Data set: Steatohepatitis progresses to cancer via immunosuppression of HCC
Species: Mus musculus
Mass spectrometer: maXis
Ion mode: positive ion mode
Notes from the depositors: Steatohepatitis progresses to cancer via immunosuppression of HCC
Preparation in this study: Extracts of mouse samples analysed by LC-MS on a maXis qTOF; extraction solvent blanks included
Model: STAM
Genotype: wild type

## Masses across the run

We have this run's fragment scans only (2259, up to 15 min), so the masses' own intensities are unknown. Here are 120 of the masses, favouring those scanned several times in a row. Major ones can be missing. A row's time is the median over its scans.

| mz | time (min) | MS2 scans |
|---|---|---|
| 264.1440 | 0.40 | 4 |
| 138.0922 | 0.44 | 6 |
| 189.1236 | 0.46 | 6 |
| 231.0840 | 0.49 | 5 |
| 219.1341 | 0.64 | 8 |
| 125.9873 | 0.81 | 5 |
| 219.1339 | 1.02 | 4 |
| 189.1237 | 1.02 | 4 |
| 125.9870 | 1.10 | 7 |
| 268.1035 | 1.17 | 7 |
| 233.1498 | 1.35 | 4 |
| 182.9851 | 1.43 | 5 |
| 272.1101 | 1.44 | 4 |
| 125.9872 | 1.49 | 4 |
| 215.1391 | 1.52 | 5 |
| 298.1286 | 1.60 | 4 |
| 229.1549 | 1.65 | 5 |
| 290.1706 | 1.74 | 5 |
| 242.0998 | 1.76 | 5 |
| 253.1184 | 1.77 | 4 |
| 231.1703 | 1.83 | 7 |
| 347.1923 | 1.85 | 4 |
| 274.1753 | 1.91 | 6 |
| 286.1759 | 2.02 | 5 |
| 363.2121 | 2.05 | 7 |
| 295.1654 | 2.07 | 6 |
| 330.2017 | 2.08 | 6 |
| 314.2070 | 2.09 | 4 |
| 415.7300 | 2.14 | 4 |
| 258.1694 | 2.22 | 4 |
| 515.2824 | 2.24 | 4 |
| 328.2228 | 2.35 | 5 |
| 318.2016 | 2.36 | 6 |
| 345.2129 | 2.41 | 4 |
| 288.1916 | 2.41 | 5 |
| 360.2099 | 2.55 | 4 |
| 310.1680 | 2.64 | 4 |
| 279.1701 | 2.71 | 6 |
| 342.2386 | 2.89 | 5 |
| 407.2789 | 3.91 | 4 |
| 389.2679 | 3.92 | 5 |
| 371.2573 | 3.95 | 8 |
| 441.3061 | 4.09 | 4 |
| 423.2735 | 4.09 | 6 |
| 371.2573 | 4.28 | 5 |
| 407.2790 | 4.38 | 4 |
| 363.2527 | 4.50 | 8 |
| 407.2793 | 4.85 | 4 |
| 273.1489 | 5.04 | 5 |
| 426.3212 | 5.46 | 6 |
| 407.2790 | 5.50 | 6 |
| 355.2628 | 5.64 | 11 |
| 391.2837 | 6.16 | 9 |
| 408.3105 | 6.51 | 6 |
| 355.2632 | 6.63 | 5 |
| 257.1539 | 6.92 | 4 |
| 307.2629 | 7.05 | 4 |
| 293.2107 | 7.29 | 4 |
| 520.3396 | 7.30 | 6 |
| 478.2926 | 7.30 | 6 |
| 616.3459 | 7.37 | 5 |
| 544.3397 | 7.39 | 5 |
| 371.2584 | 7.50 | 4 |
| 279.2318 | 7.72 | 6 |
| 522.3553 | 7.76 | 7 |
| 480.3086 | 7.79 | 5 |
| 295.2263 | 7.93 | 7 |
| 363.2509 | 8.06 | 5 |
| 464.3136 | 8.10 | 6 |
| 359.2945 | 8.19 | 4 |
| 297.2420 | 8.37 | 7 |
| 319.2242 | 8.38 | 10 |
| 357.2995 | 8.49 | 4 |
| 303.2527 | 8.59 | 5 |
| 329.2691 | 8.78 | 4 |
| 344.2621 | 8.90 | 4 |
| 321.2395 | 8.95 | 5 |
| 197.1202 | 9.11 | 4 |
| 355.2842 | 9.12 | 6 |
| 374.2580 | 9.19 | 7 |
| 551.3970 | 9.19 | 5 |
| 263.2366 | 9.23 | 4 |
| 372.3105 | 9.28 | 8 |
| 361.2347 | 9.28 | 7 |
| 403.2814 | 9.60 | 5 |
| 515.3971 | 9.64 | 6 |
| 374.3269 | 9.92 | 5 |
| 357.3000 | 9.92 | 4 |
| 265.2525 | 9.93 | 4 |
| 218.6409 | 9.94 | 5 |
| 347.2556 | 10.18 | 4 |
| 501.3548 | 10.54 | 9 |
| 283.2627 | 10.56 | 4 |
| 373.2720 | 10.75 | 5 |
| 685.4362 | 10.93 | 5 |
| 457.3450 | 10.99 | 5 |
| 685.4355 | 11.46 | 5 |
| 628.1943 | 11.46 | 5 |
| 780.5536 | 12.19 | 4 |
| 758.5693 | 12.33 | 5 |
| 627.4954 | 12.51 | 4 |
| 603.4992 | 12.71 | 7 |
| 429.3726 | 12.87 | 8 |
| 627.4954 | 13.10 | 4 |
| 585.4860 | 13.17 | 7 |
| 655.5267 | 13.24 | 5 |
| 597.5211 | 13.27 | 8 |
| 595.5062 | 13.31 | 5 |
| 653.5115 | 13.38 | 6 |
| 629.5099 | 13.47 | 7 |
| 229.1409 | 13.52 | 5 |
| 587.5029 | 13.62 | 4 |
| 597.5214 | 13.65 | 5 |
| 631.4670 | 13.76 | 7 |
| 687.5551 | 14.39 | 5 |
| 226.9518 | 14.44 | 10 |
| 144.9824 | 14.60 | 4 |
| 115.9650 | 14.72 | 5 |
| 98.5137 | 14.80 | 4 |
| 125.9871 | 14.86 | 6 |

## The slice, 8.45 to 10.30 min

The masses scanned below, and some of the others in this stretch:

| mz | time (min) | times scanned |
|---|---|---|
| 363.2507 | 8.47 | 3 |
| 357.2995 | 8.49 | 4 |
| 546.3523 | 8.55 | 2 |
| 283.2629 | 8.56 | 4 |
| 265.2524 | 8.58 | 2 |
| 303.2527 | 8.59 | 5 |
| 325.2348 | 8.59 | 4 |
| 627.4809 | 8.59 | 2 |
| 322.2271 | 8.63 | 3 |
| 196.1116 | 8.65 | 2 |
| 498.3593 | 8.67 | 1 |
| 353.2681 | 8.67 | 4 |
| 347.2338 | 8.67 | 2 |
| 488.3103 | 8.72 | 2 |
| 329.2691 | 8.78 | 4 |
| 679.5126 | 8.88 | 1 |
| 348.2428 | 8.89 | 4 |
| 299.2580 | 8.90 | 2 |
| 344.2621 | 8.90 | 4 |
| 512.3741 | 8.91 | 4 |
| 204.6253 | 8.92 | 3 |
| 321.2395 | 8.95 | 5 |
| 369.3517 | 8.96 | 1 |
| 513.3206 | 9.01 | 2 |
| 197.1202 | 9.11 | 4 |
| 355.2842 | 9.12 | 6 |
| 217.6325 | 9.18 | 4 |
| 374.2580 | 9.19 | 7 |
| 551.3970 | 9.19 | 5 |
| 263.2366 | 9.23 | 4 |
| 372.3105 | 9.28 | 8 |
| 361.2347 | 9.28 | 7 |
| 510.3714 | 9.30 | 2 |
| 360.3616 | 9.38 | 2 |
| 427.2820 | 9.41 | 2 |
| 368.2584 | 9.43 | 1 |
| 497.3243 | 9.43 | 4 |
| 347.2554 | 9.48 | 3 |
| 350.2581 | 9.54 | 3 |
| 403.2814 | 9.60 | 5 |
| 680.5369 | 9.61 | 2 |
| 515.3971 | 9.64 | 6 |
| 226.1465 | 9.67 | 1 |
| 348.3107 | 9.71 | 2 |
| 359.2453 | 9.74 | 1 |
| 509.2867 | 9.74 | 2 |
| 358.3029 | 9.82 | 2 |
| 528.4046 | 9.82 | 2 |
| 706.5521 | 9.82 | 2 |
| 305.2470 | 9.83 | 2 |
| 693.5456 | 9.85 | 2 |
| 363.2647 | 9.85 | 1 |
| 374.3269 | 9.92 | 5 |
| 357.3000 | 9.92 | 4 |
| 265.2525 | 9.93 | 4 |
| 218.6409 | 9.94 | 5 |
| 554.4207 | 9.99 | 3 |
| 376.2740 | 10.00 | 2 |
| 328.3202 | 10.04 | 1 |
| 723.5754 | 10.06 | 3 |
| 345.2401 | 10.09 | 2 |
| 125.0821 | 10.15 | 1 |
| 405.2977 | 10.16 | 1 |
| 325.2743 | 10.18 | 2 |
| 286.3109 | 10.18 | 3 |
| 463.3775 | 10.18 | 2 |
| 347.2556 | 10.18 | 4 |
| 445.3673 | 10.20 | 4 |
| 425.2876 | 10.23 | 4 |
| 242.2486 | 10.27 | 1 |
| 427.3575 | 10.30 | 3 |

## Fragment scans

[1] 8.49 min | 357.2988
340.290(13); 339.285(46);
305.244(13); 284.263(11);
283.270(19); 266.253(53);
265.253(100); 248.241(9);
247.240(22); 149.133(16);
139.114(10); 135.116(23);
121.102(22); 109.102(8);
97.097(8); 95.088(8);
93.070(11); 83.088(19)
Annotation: Composition C21H41O4+; not identified further. This scan alone may not settle the call.

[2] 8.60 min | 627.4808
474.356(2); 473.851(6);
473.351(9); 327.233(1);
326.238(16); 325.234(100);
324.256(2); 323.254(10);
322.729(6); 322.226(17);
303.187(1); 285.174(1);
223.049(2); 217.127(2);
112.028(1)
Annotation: Ion formula probably C34H68NaO8+. This scan alone may not settle the call.

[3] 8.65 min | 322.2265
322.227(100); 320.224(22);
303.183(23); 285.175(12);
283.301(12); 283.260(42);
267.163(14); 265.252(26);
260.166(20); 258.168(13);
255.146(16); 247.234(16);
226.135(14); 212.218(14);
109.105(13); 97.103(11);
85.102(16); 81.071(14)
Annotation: Low-mass fragments fit 85.102 C6H13+.

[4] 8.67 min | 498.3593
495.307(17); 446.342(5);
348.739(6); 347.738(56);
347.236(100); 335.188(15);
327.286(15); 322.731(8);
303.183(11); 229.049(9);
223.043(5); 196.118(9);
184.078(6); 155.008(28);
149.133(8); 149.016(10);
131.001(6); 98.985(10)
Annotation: Low-mass fragments fit 149.133 C11H17+.

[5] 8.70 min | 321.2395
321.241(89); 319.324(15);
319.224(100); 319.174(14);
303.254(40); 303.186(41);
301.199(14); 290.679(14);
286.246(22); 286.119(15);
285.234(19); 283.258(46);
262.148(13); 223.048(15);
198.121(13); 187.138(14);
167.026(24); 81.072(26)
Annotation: Composition C18H34NaO3+; not identified further. Another ion of the same compound would help confirm this. Some main peaks are unassigned, so the spectrum may be mixed.

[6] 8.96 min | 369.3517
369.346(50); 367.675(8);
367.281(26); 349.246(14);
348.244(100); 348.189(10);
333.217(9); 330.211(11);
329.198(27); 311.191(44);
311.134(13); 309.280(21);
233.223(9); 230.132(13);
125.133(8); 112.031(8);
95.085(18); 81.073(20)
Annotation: Low-mass fragments fit 125.133 C9H17+, 95.085 C7H11+.

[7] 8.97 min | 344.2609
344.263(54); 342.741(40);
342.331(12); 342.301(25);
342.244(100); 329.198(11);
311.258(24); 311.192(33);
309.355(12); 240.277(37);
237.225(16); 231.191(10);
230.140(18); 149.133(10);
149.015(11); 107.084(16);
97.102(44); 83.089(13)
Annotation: Low-mass fragments fit 149.133 C11H17+, 97.102 C7H13+.

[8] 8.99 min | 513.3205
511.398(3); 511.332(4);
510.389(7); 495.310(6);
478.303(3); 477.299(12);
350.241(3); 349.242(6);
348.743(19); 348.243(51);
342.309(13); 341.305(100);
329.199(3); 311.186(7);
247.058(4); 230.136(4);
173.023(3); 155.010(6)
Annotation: Ion formula probably C24H50O9P+. This scan alone may not settle the call.

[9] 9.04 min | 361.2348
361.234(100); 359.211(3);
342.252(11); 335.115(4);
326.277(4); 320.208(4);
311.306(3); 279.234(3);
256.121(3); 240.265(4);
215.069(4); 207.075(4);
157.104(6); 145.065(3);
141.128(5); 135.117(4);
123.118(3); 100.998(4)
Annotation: Ion formula probably C20H34NaO4+.

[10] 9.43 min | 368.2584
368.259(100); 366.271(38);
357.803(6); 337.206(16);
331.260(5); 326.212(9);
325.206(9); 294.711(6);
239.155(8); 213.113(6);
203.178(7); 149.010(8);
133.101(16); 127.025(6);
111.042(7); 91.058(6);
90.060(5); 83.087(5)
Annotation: Neutral losses: C3H6 to 326.212.

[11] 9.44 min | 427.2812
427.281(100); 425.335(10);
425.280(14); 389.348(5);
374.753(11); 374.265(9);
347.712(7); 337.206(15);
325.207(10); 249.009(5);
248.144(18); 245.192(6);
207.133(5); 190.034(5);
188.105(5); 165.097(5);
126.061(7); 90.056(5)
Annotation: Ion formula probably C25H40NaO4+. Another ion of the same compound would help confirm this.

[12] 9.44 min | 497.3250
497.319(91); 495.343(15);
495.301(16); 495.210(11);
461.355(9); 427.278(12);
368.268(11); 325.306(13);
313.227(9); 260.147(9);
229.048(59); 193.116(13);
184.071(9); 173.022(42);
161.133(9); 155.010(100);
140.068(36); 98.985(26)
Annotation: Low-mass fragments fit 161.133 C12H17+.

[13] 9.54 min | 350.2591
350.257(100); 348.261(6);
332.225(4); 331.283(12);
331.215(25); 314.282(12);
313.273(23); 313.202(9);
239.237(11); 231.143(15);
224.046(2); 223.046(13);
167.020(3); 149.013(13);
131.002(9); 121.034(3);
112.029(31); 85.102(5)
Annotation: Low-mass fragments fit 85.102 C6H13+.

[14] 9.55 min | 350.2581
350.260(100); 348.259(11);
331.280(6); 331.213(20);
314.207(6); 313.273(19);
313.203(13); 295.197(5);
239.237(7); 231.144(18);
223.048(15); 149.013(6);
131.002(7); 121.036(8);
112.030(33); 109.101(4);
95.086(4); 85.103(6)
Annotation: Low-mass fragments fit 109.101 C8H13+, 95.086 C7H11+.

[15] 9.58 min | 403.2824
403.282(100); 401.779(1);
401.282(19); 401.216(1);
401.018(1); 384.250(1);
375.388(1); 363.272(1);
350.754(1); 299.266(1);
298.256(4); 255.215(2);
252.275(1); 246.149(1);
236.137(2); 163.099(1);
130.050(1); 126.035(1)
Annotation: Ion formula probably C23H40NaO4+. Another ion of the same compound would help confirm this.

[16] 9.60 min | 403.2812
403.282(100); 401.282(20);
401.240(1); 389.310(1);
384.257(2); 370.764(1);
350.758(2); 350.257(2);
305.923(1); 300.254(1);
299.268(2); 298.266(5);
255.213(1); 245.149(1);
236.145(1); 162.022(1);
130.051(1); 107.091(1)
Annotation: Ion formula probably C23H40NaO4+. Another ion of the same compound would help confirm this.

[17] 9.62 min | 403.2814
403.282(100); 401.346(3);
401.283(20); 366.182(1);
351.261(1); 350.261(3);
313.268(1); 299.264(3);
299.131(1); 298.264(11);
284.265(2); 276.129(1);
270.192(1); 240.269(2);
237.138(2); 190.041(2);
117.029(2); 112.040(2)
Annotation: Ion formula probably C23H40NaO4+. Another ion of the same compound would help confirm this.

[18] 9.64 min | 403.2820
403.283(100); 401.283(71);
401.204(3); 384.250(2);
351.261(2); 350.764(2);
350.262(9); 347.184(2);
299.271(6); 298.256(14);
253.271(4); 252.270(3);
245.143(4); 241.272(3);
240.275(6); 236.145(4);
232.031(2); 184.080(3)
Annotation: Ion formula probably C23H40NaO4+. Another ion of the same compound would help confirm this.

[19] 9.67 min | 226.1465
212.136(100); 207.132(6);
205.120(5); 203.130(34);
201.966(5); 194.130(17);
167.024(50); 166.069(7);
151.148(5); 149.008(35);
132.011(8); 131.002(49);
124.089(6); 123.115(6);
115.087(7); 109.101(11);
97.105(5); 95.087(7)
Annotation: Unassigned.

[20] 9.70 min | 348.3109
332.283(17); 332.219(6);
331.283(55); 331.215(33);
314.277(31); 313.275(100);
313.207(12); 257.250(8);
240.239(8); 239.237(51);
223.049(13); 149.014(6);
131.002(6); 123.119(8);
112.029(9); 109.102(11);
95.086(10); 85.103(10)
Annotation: Composition C19H42NO4+; not identified further. This scan alone may not settle the call.

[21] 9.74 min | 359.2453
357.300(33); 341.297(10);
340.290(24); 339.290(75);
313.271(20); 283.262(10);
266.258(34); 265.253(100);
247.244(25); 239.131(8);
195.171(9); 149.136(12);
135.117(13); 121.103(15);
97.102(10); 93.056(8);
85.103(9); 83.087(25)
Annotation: Low-mass fragments fit 135.117 C10H15+, 97.102 C7H13+.

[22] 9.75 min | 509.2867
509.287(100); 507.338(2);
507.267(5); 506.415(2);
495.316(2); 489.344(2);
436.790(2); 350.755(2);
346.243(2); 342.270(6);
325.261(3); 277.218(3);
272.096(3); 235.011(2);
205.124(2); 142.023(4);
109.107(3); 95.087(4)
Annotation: Ion formula probably C29H42NaO6+. This scan alone may not settle the call.

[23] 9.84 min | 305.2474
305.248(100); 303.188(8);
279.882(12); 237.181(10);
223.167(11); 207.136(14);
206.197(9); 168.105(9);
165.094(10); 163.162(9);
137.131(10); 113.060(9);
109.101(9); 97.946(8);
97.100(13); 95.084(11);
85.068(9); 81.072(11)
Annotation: Ion formula probably C20H33O2+.

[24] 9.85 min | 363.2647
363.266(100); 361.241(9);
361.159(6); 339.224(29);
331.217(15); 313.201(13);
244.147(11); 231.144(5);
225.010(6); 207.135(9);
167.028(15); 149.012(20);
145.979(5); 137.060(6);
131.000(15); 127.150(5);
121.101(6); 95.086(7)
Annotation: Low-mass fragments fit 95.086 C7H11+.

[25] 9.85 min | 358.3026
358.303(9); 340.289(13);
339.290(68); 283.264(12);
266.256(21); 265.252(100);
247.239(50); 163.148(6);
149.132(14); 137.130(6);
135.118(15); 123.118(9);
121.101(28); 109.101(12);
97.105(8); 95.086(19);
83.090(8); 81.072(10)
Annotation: Composition C21H41O4+; not identified further. The selected precursor is its M+1 isotope peak.

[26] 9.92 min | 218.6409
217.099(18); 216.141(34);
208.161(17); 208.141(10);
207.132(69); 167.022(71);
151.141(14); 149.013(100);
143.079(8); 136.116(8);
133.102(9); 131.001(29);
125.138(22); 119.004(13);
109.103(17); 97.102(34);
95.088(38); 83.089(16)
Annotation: Unknown.

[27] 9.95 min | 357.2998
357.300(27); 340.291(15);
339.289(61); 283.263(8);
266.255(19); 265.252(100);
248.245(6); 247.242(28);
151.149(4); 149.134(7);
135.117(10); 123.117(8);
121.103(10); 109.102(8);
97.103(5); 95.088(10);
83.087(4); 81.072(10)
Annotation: Composition C21H41O4+; not identified further. This scan alone may not settle the call.

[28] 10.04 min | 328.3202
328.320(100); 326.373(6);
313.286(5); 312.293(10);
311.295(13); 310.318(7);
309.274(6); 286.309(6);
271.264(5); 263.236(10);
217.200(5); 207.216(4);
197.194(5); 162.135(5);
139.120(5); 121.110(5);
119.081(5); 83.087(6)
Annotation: Ion formula probably C20H42NO2+.

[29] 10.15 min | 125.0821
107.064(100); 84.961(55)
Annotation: Reads as inorganic or metal-containing ion. This scan alone may not settle the call.

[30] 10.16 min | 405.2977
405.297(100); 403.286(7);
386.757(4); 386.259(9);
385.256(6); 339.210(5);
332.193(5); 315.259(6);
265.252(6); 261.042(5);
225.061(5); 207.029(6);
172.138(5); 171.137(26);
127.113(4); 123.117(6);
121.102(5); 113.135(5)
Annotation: Ion formula probably C23H42NaO4+. Another ion of the same compound would help confirm this.

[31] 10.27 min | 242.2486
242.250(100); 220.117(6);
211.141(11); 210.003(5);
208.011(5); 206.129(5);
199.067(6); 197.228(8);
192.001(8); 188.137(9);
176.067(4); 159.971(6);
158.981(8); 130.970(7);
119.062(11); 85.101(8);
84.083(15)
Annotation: Ion formula probably C15H32NO+. This scan alone may not settle the call.

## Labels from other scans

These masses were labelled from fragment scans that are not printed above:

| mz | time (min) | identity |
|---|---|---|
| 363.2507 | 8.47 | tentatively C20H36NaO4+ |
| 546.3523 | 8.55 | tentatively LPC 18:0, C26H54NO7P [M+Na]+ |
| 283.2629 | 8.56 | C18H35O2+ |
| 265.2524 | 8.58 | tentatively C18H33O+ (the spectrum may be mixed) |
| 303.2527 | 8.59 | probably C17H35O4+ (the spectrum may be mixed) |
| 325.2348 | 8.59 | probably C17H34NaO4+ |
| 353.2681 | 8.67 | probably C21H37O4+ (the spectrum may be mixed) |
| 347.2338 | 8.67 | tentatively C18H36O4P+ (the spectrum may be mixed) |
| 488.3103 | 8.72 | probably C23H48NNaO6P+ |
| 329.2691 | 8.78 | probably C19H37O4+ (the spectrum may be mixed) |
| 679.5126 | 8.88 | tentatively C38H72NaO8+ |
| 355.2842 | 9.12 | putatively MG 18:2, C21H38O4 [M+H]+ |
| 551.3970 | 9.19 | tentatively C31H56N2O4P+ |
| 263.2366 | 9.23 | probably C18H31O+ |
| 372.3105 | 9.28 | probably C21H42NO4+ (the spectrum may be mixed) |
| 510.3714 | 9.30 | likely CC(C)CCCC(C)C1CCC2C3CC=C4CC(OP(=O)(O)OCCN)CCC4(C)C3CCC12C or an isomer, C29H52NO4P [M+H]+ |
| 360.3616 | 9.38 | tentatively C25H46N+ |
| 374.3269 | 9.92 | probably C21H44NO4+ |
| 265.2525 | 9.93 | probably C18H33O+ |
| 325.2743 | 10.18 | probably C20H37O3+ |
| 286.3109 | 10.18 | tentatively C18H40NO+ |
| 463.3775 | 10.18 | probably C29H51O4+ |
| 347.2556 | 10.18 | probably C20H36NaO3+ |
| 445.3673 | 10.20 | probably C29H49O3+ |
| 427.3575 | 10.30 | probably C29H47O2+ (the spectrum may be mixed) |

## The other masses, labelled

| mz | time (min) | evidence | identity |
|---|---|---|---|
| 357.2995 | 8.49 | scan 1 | probably C21H41O4+ |
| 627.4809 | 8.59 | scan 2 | tentatively C34H68NaO8+ |
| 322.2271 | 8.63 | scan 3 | no label |
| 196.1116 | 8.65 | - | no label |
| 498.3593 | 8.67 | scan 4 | no label |
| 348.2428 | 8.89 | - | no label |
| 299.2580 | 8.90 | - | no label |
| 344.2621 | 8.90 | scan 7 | no label |
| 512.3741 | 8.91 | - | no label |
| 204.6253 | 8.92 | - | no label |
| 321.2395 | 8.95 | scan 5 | probably C18H34NaO3+ (the spectrum may be mixed) |
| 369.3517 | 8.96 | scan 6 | no label |
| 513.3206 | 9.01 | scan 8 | tentatively C24H50O9P+ |
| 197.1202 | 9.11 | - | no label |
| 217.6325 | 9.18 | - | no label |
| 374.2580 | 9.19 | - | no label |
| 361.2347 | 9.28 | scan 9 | tentatively C20H34NaO4+ |
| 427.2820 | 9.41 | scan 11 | tentatively C25H40NaO4+ |
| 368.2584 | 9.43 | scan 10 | no label |
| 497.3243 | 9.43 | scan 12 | no label |
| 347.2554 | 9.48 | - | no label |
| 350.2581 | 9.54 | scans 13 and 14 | no label |
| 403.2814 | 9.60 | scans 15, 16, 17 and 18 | tentatively C23H40NaO4+ |
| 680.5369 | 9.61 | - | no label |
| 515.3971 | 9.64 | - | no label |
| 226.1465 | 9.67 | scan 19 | no label |
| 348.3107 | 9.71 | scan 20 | probably C19H42NO4+ |
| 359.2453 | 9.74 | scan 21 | no label |
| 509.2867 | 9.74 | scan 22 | tentatively C29H42NaO6+ |
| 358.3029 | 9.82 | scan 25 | perhaps an isotope peak of C21H41O4+ |
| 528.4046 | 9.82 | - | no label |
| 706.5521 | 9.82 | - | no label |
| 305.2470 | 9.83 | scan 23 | tentatively C20H33O2+ |
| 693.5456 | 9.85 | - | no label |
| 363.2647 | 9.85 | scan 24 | no label |
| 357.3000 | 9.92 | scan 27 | probably C21H41O4+ |
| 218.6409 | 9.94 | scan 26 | no label |
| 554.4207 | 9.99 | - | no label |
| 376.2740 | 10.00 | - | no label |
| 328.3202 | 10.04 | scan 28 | tentatively C20H42NO2+ |
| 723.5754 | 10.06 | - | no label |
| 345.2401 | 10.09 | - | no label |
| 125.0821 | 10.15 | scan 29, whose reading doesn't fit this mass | no label |
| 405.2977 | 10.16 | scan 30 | tentatively C23H42NaO4+ |
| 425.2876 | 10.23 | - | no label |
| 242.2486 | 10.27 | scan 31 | tentatively C15H32NO+ |